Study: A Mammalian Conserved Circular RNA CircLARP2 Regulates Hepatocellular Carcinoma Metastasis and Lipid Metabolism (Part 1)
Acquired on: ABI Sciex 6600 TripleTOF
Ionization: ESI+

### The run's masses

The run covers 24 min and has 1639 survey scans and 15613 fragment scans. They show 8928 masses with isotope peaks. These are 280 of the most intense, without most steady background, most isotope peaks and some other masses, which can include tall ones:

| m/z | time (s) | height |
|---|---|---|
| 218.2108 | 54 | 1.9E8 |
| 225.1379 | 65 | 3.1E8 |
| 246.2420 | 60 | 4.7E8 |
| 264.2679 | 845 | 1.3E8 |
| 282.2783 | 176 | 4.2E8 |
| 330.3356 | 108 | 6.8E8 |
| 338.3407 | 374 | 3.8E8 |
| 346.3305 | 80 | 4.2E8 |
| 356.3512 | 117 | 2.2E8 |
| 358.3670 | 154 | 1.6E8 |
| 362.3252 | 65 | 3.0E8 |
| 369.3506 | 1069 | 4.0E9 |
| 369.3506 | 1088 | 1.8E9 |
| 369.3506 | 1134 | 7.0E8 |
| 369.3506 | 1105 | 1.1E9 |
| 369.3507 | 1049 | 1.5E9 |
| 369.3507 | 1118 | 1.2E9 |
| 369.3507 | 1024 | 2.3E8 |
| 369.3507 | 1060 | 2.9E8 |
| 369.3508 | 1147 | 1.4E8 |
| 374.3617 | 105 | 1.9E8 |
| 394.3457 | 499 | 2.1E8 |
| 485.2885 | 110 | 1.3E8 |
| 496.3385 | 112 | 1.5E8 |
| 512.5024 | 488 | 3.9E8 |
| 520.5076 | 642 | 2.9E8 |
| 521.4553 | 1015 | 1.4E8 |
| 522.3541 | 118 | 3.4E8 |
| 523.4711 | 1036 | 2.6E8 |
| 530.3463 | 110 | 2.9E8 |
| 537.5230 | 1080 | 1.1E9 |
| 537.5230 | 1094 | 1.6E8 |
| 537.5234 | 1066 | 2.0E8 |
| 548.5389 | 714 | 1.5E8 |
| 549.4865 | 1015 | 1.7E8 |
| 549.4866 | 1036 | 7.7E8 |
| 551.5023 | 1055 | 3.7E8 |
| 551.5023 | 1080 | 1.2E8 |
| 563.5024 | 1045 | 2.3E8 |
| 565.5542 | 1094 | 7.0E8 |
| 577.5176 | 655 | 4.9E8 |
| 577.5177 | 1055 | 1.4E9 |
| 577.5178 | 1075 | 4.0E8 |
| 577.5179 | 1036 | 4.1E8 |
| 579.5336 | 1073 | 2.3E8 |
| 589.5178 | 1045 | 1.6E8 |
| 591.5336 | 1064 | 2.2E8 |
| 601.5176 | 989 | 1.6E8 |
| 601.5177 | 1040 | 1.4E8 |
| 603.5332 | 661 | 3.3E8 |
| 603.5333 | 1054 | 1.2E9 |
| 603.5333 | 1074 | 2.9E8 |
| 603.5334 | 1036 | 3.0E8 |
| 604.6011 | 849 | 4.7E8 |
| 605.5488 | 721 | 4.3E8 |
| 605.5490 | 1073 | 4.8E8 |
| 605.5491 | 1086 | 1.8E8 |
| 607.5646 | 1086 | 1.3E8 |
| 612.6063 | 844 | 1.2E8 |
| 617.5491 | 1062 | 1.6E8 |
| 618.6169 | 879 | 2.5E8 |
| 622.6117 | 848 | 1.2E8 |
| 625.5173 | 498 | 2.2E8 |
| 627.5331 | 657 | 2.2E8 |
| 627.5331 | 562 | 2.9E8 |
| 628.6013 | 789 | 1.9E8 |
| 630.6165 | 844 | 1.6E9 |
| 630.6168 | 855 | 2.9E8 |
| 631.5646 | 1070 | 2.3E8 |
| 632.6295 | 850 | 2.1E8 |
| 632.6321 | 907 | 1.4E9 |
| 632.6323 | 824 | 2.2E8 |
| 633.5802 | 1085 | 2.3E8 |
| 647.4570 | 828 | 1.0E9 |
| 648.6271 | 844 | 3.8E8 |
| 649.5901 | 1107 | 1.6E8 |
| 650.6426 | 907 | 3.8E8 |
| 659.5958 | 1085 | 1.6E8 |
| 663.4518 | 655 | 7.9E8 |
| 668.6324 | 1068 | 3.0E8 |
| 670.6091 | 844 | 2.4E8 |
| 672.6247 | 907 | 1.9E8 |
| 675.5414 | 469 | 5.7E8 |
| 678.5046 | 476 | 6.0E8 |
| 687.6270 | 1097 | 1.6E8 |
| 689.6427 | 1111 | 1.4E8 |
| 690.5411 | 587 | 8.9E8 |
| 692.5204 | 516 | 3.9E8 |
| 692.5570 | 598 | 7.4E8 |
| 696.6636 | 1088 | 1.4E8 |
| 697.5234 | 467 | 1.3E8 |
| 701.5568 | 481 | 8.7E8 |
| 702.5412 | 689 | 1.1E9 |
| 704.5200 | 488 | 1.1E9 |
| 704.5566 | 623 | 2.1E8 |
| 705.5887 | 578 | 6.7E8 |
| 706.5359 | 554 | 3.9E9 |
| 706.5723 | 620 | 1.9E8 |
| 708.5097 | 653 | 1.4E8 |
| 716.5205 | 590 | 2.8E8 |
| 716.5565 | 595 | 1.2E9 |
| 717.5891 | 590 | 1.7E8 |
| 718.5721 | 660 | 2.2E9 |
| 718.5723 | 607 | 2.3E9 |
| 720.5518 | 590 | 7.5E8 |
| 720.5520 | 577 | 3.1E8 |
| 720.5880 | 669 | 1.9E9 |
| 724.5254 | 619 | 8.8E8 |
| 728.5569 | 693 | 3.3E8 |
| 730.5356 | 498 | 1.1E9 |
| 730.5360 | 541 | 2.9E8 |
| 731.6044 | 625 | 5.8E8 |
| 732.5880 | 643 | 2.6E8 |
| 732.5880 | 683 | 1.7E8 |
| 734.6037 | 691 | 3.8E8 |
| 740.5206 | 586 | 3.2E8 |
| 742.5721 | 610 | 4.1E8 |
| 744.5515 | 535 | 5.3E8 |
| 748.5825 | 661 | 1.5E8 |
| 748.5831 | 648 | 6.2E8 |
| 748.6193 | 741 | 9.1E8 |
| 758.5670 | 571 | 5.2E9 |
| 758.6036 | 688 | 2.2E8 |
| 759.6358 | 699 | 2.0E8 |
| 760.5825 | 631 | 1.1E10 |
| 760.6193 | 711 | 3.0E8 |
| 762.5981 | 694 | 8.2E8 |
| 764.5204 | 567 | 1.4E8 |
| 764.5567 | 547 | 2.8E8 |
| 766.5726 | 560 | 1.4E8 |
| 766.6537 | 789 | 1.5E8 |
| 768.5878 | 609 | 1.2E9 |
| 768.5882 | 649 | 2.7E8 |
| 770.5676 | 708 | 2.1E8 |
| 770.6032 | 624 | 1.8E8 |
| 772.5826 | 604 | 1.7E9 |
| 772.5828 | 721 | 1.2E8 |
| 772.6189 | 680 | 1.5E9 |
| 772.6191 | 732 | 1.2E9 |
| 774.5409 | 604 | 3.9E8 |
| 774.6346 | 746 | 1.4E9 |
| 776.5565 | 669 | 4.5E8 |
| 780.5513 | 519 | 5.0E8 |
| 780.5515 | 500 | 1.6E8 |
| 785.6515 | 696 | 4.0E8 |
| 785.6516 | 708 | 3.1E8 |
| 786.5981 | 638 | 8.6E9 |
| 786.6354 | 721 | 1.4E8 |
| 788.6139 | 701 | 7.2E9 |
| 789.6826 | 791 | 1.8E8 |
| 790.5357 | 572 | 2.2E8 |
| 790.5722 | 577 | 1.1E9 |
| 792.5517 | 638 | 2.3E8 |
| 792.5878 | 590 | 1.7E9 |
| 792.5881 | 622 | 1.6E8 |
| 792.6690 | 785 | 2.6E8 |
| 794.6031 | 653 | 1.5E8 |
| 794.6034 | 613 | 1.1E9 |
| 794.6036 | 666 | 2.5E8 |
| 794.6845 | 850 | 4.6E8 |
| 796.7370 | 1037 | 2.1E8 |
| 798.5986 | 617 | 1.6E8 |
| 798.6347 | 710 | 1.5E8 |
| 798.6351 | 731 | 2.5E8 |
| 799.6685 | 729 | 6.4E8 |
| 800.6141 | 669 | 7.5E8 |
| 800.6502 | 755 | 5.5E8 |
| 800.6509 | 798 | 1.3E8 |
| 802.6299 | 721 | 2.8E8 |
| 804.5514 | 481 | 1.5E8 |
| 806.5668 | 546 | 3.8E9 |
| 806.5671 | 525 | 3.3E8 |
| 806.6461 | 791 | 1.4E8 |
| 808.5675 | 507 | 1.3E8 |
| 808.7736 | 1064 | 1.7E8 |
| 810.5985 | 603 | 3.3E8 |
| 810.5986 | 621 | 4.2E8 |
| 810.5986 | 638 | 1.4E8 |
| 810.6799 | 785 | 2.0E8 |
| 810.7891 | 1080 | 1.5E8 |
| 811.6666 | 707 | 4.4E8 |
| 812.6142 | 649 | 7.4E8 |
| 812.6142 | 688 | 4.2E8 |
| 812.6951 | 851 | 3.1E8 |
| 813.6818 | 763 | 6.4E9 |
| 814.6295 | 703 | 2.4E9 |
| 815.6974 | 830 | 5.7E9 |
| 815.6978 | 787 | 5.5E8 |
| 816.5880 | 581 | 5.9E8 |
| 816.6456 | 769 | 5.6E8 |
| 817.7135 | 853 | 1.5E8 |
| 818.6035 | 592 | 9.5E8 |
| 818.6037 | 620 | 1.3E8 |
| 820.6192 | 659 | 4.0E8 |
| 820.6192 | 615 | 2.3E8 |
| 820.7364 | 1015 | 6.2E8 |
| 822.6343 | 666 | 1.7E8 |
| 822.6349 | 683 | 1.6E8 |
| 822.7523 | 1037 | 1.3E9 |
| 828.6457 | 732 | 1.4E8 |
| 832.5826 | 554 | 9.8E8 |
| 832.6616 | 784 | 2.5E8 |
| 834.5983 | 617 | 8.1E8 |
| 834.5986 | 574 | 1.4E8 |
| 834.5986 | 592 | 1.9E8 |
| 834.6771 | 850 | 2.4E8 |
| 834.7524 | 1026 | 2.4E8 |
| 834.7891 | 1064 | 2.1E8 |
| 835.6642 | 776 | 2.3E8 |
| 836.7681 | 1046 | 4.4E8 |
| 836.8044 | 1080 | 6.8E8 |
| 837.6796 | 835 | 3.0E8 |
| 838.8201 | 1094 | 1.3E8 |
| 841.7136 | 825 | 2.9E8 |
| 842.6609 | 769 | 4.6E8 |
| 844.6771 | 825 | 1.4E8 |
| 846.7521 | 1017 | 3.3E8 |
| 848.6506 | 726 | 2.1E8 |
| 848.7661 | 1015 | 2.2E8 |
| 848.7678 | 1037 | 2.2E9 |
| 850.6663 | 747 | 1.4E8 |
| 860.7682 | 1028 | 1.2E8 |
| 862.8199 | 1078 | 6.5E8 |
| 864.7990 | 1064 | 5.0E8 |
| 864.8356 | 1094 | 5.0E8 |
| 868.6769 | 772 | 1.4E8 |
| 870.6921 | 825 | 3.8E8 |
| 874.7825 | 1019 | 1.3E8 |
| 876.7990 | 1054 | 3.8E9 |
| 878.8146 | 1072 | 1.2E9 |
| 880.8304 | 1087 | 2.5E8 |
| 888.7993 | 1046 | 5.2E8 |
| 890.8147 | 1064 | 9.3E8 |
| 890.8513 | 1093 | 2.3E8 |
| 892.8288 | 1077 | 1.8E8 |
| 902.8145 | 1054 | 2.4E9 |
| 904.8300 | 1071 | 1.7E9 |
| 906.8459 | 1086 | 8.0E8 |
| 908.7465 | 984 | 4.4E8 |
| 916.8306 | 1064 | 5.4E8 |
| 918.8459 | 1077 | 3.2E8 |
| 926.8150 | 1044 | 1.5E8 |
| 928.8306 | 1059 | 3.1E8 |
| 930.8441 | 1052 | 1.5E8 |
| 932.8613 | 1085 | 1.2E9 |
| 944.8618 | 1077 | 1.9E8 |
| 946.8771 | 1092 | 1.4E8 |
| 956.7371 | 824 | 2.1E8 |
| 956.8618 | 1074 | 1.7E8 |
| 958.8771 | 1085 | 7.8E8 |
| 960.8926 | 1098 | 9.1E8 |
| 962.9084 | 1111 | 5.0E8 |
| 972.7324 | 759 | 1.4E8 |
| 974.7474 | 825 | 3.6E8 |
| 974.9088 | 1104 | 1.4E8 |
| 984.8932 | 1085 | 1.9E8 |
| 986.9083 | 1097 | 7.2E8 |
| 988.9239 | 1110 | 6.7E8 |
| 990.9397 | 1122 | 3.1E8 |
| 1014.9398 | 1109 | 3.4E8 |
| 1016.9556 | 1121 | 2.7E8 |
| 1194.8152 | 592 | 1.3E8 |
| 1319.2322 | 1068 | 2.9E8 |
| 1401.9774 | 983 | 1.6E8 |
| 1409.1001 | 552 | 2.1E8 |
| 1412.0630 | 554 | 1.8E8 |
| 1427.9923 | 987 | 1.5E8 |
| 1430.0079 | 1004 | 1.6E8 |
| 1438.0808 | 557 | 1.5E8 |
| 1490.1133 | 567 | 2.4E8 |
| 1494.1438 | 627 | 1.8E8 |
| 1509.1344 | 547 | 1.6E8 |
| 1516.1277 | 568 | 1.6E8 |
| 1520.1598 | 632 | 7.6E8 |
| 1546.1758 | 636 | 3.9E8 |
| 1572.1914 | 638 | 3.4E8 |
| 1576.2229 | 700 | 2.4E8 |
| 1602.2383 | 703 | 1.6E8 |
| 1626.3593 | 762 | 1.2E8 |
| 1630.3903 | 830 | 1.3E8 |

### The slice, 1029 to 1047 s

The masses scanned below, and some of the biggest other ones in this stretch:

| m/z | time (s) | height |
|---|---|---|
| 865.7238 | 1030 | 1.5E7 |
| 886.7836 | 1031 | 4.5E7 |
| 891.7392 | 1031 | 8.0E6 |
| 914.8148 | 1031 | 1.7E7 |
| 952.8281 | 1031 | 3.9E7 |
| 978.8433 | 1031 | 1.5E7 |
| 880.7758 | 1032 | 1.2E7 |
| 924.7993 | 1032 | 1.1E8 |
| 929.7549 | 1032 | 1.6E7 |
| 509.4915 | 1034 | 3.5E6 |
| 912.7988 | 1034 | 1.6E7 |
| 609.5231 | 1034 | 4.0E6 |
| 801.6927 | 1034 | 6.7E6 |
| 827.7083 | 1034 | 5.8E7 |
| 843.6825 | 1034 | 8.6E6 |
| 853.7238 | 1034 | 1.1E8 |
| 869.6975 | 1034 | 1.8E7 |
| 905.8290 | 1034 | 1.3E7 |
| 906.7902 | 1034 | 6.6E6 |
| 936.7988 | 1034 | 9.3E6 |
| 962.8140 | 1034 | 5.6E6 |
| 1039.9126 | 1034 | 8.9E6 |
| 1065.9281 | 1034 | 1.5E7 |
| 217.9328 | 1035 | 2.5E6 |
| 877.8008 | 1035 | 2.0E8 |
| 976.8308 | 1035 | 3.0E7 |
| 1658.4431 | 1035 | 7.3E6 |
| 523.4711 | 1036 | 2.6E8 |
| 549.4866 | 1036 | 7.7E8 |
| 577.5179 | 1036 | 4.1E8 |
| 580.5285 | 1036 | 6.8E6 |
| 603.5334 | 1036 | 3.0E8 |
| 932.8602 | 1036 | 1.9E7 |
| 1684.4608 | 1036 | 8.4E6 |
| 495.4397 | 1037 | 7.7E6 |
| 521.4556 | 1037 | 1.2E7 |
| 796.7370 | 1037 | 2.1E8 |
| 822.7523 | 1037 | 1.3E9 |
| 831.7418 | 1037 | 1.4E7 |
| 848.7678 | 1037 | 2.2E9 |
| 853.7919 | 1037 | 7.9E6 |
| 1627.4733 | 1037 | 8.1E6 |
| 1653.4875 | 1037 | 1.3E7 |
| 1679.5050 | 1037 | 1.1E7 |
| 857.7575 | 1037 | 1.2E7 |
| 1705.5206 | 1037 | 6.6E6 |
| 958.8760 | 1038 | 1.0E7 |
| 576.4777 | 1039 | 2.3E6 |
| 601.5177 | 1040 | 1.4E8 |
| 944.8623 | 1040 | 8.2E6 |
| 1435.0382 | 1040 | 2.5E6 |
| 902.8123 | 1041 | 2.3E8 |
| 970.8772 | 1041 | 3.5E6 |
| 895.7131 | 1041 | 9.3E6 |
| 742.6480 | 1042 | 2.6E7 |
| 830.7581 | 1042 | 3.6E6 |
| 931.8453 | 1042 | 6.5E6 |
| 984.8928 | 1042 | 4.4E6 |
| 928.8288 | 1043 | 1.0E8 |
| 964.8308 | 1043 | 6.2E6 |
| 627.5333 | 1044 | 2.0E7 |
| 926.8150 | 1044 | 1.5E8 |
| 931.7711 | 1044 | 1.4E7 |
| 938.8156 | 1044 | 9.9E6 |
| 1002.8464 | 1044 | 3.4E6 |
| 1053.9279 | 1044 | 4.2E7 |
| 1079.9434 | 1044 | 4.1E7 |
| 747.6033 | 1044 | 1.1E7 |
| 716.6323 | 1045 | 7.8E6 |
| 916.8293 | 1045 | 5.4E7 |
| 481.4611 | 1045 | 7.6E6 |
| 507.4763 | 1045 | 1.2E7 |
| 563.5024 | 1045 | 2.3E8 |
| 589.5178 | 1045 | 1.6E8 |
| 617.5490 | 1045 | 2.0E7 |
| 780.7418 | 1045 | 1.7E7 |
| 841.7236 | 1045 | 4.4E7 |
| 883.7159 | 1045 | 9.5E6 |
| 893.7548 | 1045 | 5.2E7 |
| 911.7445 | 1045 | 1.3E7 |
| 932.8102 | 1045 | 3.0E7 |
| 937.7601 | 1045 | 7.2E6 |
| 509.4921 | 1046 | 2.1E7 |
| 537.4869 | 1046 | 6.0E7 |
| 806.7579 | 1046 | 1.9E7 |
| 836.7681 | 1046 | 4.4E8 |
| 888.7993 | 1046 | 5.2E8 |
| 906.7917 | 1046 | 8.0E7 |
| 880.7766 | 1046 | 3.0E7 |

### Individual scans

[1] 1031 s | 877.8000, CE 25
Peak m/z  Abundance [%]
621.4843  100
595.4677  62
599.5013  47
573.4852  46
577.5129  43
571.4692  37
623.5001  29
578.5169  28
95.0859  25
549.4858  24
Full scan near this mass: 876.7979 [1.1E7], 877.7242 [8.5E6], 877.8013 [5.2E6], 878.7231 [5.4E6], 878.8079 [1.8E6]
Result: Fragments with one fitting formula: 95.0859 C7H11+. No formula scored well. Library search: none. The spectrum may be mixed.

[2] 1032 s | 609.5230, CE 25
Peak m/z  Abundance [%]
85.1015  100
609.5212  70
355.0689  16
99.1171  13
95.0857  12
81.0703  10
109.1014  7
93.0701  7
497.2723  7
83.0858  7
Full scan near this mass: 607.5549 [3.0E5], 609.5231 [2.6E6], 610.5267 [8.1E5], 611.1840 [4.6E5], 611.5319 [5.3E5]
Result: Ion formula probably C41H69O3+. Another ion of the same compound would help confirm this.
Peak assignments: m/z 81.0703 C6H9+; m/z 83.0858 C6H11+; m/z 85.1015 C6H13+; m/z 93.0701 C7H9+; m/z 95.0857 C7H11+; m/z 99.1171 C7H15+; m/z 109.1014 C8H13+; m/z 609.5212 precursor

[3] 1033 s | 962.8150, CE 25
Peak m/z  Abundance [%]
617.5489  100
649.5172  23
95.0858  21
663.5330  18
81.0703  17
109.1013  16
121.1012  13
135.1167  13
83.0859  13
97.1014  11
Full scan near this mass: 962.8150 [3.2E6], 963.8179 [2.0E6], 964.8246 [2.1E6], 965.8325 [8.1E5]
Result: [M+NH4]+ of TG 59:8, C62H104O6 (rule-based lipid annotation).
Peak assignments: m/z 81.0703 C6H9+; m/z 83.0859 C6H11+; m/z 95.0858 C7H11+; m/z 97.1014 C7H13+; m/z 109.1013 C8H13+; m/z 121.1012 C9H13+; m/z 135.1167 C10H15+; m/z 617.5489 C40H73O4+; m/z 663.5330 C44H71O4+

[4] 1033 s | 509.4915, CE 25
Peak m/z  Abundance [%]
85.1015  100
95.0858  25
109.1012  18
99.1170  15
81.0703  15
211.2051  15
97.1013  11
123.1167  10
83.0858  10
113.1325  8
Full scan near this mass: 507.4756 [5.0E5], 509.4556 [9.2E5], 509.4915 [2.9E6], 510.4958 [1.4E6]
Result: Ion formula probably C33H65O3+.
Peak assignments: m/z 81.0703 C6H9+; m/z 83.0858 C6H11+; m/z 85.1015 C6H13+; m/z 95.0858 C7H11+; m/z 97.1013 C7H13+; m/z 99.1170 C7H15+; m/z 109.1012 C8H13+; m/z 113.1325 C8H17+; m/z 123.1167 C9H15+; m/z 211.2051 C14H27O+

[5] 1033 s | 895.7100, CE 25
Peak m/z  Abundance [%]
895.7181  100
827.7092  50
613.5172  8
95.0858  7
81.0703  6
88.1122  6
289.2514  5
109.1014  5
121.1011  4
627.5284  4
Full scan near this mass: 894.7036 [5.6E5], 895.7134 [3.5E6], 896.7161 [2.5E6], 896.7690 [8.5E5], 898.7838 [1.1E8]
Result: Fragments with one fitting formula: 121.1011 C9H13+, 109.1014 C8H13+, 95.0858 C7H11+, 88.1122 C5H14N+, 81.0703 C6H9+. No formula scored well. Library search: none.

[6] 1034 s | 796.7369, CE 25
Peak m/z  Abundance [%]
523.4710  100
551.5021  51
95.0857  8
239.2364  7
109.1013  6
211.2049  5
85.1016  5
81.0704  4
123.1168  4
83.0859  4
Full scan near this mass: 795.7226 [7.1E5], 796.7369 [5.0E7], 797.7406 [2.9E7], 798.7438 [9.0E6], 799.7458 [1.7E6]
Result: [M+NH4]+ of TG 46:0, C49H94O6 (rule-based lipid annotation).
Peak assignments: m/z 81.0704 C6H9+; m/z 85.1016 C6H13+; m/z 95.0857 C7H11+; m/z 109.1013 C8H13+; m/z 123.1168 C9H15+; m/z 211.2049 C14H27O+; m/z 239.2364 C16H31O+; m/z 523.4710 C33H63O4+; m/z 551.5021 C35H67O4+

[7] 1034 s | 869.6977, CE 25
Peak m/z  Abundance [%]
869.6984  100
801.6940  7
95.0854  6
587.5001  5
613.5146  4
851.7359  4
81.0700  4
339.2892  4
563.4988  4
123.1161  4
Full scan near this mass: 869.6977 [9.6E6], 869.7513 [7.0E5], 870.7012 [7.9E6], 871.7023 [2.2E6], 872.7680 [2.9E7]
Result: Fragments with one fitting formula: 95.0854 C7H11+, 81.0700 C6H9+. No formula scored well. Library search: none.

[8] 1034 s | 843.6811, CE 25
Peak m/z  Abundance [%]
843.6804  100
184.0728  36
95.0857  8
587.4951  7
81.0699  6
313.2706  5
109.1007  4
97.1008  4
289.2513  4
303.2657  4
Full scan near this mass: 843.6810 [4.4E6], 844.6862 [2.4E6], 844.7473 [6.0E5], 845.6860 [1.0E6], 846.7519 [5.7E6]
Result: Fragments with one fitting formula: 109.1007 C8H13+, 97.1008 C7H13+, 95.0857 C7H11+, 81.0699 C6H9+. No formula scored well. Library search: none.

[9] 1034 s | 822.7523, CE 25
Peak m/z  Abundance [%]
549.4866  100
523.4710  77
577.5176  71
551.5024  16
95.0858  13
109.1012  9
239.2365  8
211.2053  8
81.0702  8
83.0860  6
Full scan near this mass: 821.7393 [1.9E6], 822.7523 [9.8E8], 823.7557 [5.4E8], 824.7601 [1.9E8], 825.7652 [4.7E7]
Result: Lipid: TG 48:1 (C51H96O6, [M+NH4]+). Only the total of carbons and double bonds is known.
Peak assignments: m/z 81.0702 C6H9+; m/z 83.0860 C6H11+; m/z 95.0858 C7H11+; m/z 109.1012 C8H13+; m/z 211.2053 C14H27O+; m/z 239.2365 C16H31O+; m/z 523.4710 C33H63O4+; m/z 549.4866 C35H65O4+; m/z 551.5024 C35H67O4+; m/z 577.5176 C37H69O4+

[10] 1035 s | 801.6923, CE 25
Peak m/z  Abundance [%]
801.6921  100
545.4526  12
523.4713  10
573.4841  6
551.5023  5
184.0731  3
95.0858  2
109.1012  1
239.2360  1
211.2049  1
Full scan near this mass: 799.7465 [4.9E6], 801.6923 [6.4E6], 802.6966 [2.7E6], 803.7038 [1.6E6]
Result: C49H94NaO6+; most likely C49H94O6 as [M+Na]+. No structure assigned. Class: Glycerolipids.
Peak assignments: m/z 95.0858 C7H11+; m/z 109.1012 C8H13+; m/z 211.2049 C14H27O+; m/z 545.4526 C33H62NaO4+; m/z 573.4841 C35H66NaO4+; m/z 801.6921 precursor

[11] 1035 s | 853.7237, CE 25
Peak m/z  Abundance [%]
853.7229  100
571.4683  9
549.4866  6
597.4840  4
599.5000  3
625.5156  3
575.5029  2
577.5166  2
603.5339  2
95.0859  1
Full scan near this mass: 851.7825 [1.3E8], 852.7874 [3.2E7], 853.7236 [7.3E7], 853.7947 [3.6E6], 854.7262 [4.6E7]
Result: C53H98NaO6+; most likely C53H98O6 as [M+Na]+. No structure assigned.
Peak assignments: m/z 95.0859 C7H11+; m/z 571.4683 C35H64NaO4+; m/z 577.5166 C35H70NaO4+; m/z 597.4840 C37H66NaO4+; m/z 599.5000 C37H68NaO4+; m/z 625.5156 C39H70NaO4+; m/z 853.7229 precursor

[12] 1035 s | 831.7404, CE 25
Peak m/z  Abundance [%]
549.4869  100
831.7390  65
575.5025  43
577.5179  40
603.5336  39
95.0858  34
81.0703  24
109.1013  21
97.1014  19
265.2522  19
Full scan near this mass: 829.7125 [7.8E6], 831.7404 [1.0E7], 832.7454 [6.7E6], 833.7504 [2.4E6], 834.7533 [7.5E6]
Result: Elutes with scan 11, and the two masses fit one molecule, C53H98O6, as [M+Na]+ there and [M+H]+ here. Going by this scan only: Fragments with one fitting formula: 109.1013 C8H13+, 97.1014 C7H13+, 95.0858 C7H11+, 81.0703 C6H9+. No formula scored well. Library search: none.

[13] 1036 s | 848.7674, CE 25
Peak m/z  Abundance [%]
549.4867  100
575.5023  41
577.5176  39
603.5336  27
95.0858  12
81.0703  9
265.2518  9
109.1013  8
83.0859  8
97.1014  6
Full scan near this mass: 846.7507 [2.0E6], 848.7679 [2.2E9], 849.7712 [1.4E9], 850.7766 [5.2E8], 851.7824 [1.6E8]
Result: Appears at about the same time as scan 11, and together they fit one molecule, C53H98O6, as [M+Na]+ there and [M+NH4]+ here. triacylglycerol; TG 50:2; C53H98O6; [M+NH4]+.
Peak assignments: m/z 81.0703 C6H9+; m/z 83.0859 C6H11+; m/z 95.0858 C7H11+; m/z 97.1014 C7H13+; m/z 109.1013 C8H13+; m/z 265.2518 C18H33O+; m/z 549.4867 C35H65O4+; m/z 575.5023 C37H67O4+; m/z 577.5176 C37H69O4+; m/z 603.5336 C39H71O4+

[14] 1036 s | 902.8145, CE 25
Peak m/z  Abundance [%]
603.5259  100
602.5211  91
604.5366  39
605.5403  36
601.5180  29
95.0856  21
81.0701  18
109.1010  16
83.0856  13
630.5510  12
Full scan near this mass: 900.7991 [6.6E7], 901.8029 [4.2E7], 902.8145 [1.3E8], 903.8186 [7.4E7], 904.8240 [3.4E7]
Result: Ion formula C57H108NO6+; adduct and structure open. This scan alone may not settle the call.

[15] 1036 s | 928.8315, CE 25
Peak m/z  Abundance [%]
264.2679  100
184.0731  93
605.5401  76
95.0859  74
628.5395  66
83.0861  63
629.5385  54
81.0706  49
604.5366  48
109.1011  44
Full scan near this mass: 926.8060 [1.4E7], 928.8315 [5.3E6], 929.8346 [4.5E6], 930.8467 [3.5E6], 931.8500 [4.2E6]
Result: Fragments with one fitting formula: 109.1011 C8H13+, 95.0859 C7H11+, 83.0861 C6H11+. No formula scored well. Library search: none.

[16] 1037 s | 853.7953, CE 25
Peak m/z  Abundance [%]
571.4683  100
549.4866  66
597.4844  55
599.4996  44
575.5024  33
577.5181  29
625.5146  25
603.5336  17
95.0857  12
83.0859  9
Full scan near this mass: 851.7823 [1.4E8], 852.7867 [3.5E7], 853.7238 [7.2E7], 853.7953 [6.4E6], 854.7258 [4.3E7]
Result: Ion formula C52H105N2O6+; adduct and structure open. Another ion of the same compound would help confirm this. The spectrum may be mixed.

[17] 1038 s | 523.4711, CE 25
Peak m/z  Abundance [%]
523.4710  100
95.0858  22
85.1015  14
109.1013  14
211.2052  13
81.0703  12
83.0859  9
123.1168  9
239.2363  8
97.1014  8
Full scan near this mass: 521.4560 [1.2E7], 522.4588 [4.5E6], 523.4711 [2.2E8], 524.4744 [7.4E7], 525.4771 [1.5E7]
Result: Elutes with scan 6, which has this ion among its fragments, so it may be a piece broken off in the ion source. Without that clue: Ion formula probably C33H63O4+.
Peak assignments: m/z 81.0703 C6H9+; m/z 83.0859 C6H11+; m/z 85.1015 C6H13+; m/z 95.0858 C7H11+; m/z 97.1014 C7H13+; m/z 109.1013 C8H13+; m/z 123.1168 C9H15+; m/z 211.2052 C14H27O+; m/z 239.2363 C16H31O+; m/z 523.4710 precursor

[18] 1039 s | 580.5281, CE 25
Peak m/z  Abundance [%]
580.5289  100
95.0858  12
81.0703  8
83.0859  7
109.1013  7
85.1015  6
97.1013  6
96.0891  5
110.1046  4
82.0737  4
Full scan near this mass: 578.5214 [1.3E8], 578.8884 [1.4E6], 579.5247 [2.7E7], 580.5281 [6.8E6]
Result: Ion formula C36H70NO4+; adduct and structure open. Another ion of the same compound would help confirm this.
Peak assignments: m/z 81.0703 C6H9+; m/z 83.0859 C6H11+; m/z 85.1015 C6H13+; m/z 95.0858 C7H11+; m/z 97.1013 C7H13+; m/z 109.1013 C8H13+; m/z 580.5289 precursor

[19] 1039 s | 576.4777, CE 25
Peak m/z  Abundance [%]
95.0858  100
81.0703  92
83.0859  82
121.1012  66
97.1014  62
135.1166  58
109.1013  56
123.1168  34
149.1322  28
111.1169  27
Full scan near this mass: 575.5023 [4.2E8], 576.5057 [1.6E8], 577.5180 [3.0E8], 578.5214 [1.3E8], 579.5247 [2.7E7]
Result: Fragments with one fitting formula: 149.1322 C11H17+, 135.1166 C10H15+, 123.1168 C9H15+, 121.1012 C9H13+, 111.1169 C8H15+, 109.1013 C8H13+, 97.1014 C7H13+, 95.0858 C7H11+, 83.0859 C6H11+, 81.0703 C6H9+. Tentative formulas, best first: C39H62NO2+ 0.41. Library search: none. The spectrum may be mixed.

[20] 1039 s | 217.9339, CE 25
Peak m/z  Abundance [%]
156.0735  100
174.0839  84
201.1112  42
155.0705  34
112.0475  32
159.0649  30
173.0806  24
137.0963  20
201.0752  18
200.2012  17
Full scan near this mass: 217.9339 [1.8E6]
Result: No formula scored well. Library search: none.

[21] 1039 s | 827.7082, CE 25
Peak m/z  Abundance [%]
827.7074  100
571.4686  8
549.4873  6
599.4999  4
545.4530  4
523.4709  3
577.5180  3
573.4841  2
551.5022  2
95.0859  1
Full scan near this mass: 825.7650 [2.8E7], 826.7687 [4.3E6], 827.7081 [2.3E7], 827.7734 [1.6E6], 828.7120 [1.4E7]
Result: C51H96NaO6+; most likely C51H96O6 as [M+Na]+. No structure assigned.
Peak assignments: m/z 95.0859 C7H11+; m/z 545.4530 C33H62NaO4+; m/z 571.4686 C35H64NaO4+; m/z 573.4841 C35H66NaO4+; m/z 599.4999 C37H68NaO4+; m/z 827.7074 precursor

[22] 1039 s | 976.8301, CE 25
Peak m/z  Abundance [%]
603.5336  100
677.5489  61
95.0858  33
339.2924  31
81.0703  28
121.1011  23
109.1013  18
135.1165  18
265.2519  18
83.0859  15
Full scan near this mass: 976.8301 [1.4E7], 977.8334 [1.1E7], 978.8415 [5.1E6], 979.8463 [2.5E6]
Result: Ion formula C63H110NO6+; adduct and structure open. Class: Glycerolipids.
Peak assignments: m/z 81.0703 C6H9+; m/z 83.0859 C6H11+; m/z 95.0858 C7H11+; m/z 109.1013 C8H13+; m/z 121.1011 C9H13+; m/z 135.1165 C10H15+; m/z 265.2519 C18H33O+; m/z 339.2924 C24H37N+•; m/z 603.5336 C39H71O4+; m/z 677.5489 C45H73O4+

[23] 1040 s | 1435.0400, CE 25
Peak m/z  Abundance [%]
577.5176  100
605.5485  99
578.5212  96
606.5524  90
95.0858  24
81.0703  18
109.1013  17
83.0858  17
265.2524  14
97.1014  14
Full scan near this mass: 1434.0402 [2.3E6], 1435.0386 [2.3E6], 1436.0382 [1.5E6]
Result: Fragments with one fitting formula: 109.1013 C8H13+, 97.1014 C7H13+, 95.0858 C7H11+, 83.0858 C6H11+, 81.0703 C6H9+. No formula scored well. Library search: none.

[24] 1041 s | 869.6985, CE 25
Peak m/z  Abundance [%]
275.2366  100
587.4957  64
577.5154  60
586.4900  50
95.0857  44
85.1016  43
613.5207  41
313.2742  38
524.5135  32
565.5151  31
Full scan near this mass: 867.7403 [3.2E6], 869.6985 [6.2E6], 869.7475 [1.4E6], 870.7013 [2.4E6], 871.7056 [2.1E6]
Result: Elutes with scan 11, and together they fit one molecule, C53H98O6, as [M+Na]+ there and [M+K]+ here. So this ion is probably C53H98KO6+.
Peak assignments: m/z 85.1016 C6H13+; m/z 95.0857 C7H11+; m/z 275.2366 C19H31O+; m/z 313.2742 C19H37O3+; m/z 613.5207 C40H69O4+

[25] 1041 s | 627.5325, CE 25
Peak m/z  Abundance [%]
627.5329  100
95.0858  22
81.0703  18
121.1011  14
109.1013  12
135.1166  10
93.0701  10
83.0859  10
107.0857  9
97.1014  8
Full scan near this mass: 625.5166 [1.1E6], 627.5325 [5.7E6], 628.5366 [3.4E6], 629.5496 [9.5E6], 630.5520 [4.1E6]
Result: C41H71O4+; most likely C41H72O5 as [M+H-H2O]+. No structure assigned. Class: Glycerolipids.
Peak assignments: m/z 81.0703 C6H9+; m/z 83.0859 C6H11+; m/z 93.0701 C7H9+; m/z 95.0858 C7H11+; m/z 97.1014 C7H13+; m/z 107.0857 C8H11+; m/z 109.1013 C8H13+; m/z 121.1011 C9H13+; m/z 135.1166 C10H15+; m/z 627.5329 precursor

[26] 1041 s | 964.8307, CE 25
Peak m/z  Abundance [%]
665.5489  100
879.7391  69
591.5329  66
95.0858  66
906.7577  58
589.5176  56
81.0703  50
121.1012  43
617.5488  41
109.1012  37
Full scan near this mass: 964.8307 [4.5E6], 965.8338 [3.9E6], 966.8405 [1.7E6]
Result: Ion formula C62H110NO6+; adduct and structure open.
Peak assignments: m/z 81.0703 C6H9+; m/z 95.0858 C7H11+; m/z 109.1012 C8H13+; m/z 121.1012 C9H13+; m/z 589.5176 C38H69O4+; m/z 617.5488 C40H73O4+; m/z 665.5489 C44H73O4+; m/z 906.7577 C58H100NO6+ (C4H10 lost)

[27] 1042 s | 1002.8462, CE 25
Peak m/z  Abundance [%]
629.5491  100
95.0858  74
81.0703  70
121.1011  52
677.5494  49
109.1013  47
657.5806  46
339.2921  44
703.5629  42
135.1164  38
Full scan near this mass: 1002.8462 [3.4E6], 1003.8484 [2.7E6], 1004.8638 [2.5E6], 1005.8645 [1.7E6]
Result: Ion formula C65H112NO6+; adduct and structure open.
Peak assignments: m/z 81.0703 C6H9+; m/z 95.0858 C7H11+; m/z 109.1013 C8H13+; m/z 121.1011 C9H13+; m/z 135.1164 C10H15+; m/z 339.2921 C24H37N+•; m/z 629.5491 C41H73O4+; m/z 657.5806 C43H77O4+; m/z 677.5494 C45H73O4+

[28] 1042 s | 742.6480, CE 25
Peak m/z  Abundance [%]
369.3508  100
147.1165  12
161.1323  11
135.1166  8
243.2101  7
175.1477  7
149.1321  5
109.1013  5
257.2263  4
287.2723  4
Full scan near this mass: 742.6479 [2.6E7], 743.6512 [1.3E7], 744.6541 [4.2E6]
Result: [M+NH4]+ of CE 24:6, C51H80O2 (rule-based lipid annotation). Double-bond position and branching are not determined.
Peak assignments: m/z 109.1013 C8H13+; m/z 135.1166 C10H15+; m/z 147.1165 C11H15+; m/z 149.1321 C11H17+; m/z 161.1323 C12H17+; m/z 175.1477 C13H19+; m/z 243.2101 C18H27+; m/z 257.2263 C19H29+; m/z 369.3508 C27H45+

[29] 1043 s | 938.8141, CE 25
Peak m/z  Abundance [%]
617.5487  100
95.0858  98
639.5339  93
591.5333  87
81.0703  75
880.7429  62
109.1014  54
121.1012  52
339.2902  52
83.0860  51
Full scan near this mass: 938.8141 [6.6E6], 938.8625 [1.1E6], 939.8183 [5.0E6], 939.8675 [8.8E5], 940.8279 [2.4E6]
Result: Lipid: TG 57:6 (C60H104O6, [M+NH4]+).
Peak assignments: m/z 81.0703 C6H9+; m/z 83.0860 C6H11+; m/z 95.0858 C7H11+; m/z 109.1014 C8H13+; m/z 121.1012 C9H13+; m/z 339.2902 C21H39O3+; m/z 591.5333 C38H71O4+; m/z 617.5487 C40H73O4+; m/z 639.5339 C42H71O4+

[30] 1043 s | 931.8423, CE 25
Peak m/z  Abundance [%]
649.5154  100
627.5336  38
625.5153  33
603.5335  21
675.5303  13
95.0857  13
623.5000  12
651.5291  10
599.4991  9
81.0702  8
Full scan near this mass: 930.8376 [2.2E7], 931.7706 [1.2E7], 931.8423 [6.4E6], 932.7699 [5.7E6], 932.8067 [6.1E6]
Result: Ion formula probably C58H111N2O6+. Another ion of the same compound would help confirm this. The spectrum may be mixed.
Peak assignments: m/z 81.0702 C6H9+; m/z 95.0857 C7H11+; m/z 599.4991 C34H67N2O6+; m/z 603.5335 C39H71O4+; m/z 623.5000 C36H67N2O6+; m/z 625.5153 C36H69N2O6+; m/z 649.5154 C38H69N2O6+; m/z 651.5291 C38H71N2O6+

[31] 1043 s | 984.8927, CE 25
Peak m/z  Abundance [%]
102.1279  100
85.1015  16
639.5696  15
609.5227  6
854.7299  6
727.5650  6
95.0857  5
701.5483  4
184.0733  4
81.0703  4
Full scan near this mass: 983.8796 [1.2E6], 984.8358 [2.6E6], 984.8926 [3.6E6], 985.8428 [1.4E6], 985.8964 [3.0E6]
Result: Ion formula C63H118NO6+; adduct and structure open. Class: Glycerolipids.
Peak assignments: m/z 81.0703 C6H9+; m/z 85.1015 C6H13+; m/z 95.0857 C7H11+; m/z 639.5696 C43H75O3+

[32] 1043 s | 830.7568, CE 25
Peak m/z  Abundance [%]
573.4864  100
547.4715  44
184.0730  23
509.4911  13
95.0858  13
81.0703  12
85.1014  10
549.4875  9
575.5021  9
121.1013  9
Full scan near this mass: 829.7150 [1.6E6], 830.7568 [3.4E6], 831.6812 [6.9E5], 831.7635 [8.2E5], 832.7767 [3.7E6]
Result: C53H100NO5+; most likely C53H96O5 as [M+NH4]+. No structure assigned.
Peak assignments: m/z 81.0703 C6H9+; m/z 85.1014 C6H13+; m/z 95.0858 C7H11+; m/z 121.1013 C9H13+; m/z 547.4715 C35H63O4+; m/z 549.4875 C35H65O4+; m/z 573.4864 C37H65O4+; m/z 575.5021 C37H67O4+

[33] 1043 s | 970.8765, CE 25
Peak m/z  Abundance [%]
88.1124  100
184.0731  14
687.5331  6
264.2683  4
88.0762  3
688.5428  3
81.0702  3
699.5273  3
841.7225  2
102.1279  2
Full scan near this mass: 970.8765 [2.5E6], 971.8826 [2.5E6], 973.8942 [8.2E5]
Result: Ion formula C62H116NO6+; adduct and structure open. Class: Glycerolipids.

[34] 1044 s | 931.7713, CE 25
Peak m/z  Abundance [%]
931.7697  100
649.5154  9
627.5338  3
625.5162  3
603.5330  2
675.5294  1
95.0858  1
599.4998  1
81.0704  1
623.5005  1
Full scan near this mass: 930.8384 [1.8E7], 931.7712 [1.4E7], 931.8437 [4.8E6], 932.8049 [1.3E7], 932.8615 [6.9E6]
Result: C59H104NaO6+; most likely C59H104O6 as [M+Na]+. No structure assigned. Class: Glycerolipids.
Peak assignments: m/z 81.0704 C6H9+; m/z 95.0858 C7H11+; m/z 599.4998 C37H68NaO4+; m/z 603.5330 C37H72NaO4+; m/z 623.5005 C39H68NaO4+; m/z 625.5162 C39H70NaO4+; m/z 649.5154 C41H70NaO4+; m/z 931.7697 precursor

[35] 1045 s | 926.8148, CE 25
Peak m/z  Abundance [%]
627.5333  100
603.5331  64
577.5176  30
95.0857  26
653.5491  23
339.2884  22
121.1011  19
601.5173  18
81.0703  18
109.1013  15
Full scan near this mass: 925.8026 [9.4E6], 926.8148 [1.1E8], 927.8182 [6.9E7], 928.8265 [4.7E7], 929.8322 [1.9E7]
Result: Appears at about the same time as scan 34, and together they fit one molecule, C59H104O6, as [M+Na]+ there and [M+NH4]+ here. Lipid: TG 56:5 (C59H104O6, [M+NH4]+).
Peak assignments: m/z 81.0703 C6H9+; m/z 95.0857 C7H11+; m/z 109.1013 C8H13+; m/z 121.1011 C9H13+; m/z 577.5176 C37H69O4+; m/z 603.5331 C39H71O4+; m/z 627.5333 C41H71O4+; m/z 653.5491 C43H73O4+

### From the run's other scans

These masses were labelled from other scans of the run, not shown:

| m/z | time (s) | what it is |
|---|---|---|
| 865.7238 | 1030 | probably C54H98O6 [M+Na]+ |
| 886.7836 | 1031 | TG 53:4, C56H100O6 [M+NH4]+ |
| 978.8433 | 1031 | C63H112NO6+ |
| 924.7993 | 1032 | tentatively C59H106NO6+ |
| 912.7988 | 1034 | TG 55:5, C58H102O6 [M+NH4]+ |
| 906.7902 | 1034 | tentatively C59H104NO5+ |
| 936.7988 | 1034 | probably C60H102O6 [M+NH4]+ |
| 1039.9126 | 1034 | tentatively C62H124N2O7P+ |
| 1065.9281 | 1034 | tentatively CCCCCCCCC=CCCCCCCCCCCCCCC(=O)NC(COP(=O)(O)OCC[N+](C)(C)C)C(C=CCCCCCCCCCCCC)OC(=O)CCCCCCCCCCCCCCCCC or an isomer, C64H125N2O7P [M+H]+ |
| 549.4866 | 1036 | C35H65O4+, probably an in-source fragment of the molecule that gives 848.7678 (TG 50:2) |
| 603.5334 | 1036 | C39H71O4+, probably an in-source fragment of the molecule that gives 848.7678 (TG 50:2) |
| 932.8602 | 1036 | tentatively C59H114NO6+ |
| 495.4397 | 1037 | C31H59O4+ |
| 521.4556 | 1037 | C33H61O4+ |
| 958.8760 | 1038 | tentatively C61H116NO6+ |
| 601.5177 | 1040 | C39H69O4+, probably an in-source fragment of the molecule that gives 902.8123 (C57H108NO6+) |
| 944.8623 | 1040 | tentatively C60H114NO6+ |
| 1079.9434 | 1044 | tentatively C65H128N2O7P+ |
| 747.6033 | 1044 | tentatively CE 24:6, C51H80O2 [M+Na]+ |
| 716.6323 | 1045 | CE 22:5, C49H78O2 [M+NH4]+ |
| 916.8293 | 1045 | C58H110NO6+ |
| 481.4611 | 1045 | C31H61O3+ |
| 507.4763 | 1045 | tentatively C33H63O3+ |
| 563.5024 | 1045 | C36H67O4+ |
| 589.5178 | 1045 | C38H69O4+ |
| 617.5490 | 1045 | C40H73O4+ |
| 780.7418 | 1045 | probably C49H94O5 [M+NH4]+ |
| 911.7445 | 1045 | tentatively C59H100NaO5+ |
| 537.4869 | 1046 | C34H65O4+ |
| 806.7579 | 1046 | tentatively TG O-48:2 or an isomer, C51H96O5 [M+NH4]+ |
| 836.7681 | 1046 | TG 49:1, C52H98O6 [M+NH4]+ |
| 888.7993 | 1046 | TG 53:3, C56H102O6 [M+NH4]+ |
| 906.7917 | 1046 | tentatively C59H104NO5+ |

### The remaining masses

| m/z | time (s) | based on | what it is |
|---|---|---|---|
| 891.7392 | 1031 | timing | probably [M+Na]+ of the molecule that gives 886.7836 (TG 53:4) |
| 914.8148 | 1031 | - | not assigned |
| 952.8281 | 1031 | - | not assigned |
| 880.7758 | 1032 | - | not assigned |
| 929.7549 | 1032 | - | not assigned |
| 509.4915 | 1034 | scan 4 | tentatively C33H65O3+ |
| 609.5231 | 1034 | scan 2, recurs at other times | tentatively C41H69O3+ (perhaps background, or a peak's tail) |
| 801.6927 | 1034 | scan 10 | probably C49H94O6 [M+Na]+ |
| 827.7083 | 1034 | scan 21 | probably C51H96O6 [M+Na]+ |
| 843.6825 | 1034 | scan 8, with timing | probably [M+K]+ of the molecule that gives 827.7083 (C51H96O6) |
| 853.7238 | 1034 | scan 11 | probably C53H98O6 [M+Na]+ |
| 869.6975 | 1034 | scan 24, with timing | probably [M+K]+ of the molecule that gives 853.7238 (C53H98O6) |
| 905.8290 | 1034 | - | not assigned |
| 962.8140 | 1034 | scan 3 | TG 59:8, C62H104O6 [M+NH4]+ |
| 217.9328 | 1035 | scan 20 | not assigned |
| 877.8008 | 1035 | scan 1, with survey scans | probably an isotope peak of 874.7833 |
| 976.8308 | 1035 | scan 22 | C63H110NO6+ |
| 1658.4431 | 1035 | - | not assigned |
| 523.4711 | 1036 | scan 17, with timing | C33H63O4+, probably an in-source fragment of the molecule that gives 822.7523 (TG 48:1) |
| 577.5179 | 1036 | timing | probably an in-source fragment of the molecule that gives 848.7678 (TG 50:2) |
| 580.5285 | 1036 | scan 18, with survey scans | probably an isotope peak of 577.5179, and not the ion that its scan alone suggests |
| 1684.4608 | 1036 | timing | probably [2M+Na]+ of the molecule that gives 848.7678 (TG 50:2) |
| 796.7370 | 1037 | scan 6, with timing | probably [M+NH4]+ of the molecule that gives 801.6927 (C49H94O6) |
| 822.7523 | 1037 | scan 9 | TG 48:1, C51H96O6 [M+NH4]+ |
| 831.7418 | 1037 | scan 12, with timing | probably [M+H]+ of the molecule that gives 848.7678 (TG 50:2) |
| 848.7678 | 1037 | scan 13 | TG 50:2, C53H98O6 [M+NH4]+ |
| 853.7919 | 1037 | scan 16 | probably C52H105N2O6+ (the spectrum may be mixed) |
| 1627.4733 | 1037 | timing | probably [2M+NH4]+ of the molecule that gives 822.7523 (TG 48:1) |
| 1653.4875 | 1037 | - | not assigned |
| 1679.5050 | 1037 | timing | probably [2M+NH4]+ of the molecule that gives 848.7678 (TG 50:2) |
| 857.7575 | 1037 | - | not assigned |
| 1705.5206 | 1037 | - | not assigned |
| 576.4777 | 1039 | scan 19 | not assigned |
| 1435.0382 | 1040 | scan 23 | not assigned |
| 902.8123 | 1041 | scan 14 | probably C57H108NO6+ |
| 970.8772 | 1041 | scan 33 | C62H116NO6+ |
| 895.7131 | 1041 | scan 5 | not assigned |
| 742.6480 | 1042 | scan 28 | CE 24:6, C51H80O2 [M+NH4]+ |
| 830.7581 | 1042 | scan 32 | probably C53H96O5 [M+NH4]+ |
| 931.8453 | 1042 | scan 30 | tentatively C58H111N2O6+ (the spectrum may be mixed) |
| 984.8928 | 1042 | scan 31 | C63H118NO6+ |
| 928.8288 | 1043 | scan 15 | not assigned |
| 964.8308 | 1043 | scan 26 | C62H110NO6+ |
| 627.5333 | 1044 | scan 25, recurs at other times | probably C41H72O5 [M+H-H2O]+ (perhaps background, or a peak's tail) |
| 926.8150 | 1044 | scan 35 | TG 56:5, C59H104O6 [M+NH4]+ |
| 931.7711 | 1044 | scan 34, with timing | probably [M+Na]+ of the molecule that gives 926.8150 (TG 56:5) |
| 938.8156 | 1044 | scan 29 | TG 57:6, C60H104O6 [M+NH4]+ |
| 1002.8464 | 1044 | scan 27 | C65H112NO6+ |
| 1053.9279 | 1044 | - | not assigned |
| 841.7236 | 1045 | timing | probably [M+Na]+ of the molecule that gives 836.7681 (TG 49:1) |
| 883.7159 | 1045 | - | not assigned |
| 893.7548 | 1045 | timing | probably [M+Na]+ of the molecule that gives 888.7993 (TG 53:3) |
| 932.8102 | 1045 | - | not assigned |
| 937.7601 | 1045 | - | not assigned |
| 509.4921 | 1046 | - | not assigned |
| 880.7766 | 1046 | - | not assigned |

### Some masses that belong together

- At 1031 s, 2 masses probably come from one molecule, TG 53:4 (C56H100O6): 886.7836 [M+NH4]+ and 891.7392 [M+Na]+.
- At 1034 s, 2 masses probably come from one molecule, C53H98O6: 853.7238 [M+Na]+ and 869.6975 [M+K]+.
- At 1034 s, 2 masses probably come from one molecule, C51H96O6: 827.7083 [M+Na]+ and 843.6825 [M+K]+.
- At 1034 s, 2 masses probably come from one molecule, C49H94O6: 801.6927 [M+Na]+ and 796.7370 [M+NH4]+.
- At 1037 s, 7 masses probably come from one molecule, TG 50:2 (C53H98O6): 848.7678 [M+NH4]+, 831.7418 [M+H]+, 1684.4608 [2M+Na]+, 1679.5050 [2M+NH4]+, 549.4866 fragment, 577.5179 fragment and 603.5334 fragment.
- At 1037 s, 3 masses probably come from one molecule, TG 48:1 (C51H96O6): 822.7523 [M+NH4]+, 1627.4733 [2M+NH4]+ and 523.4711 fragment.
- At 1044 s, 2 masses probably come from one molecule, TG 56:5 (C59H104O6): 926.8150 [M+NH4]+ and 931.7711 [M+Na]+.
- At 1046 s, 2 masses probably come from one molecule, TG 53:3 (C56H102O6): 888.7993 [M+NH4]+ and 893.7548 [M+Na]+.
- At 1046 s, 2 masses probably come from one molecule, TG 49:1 (C52H98O6): 836.7681 [M+NH4]+ and 841.7236 [M+Na]+.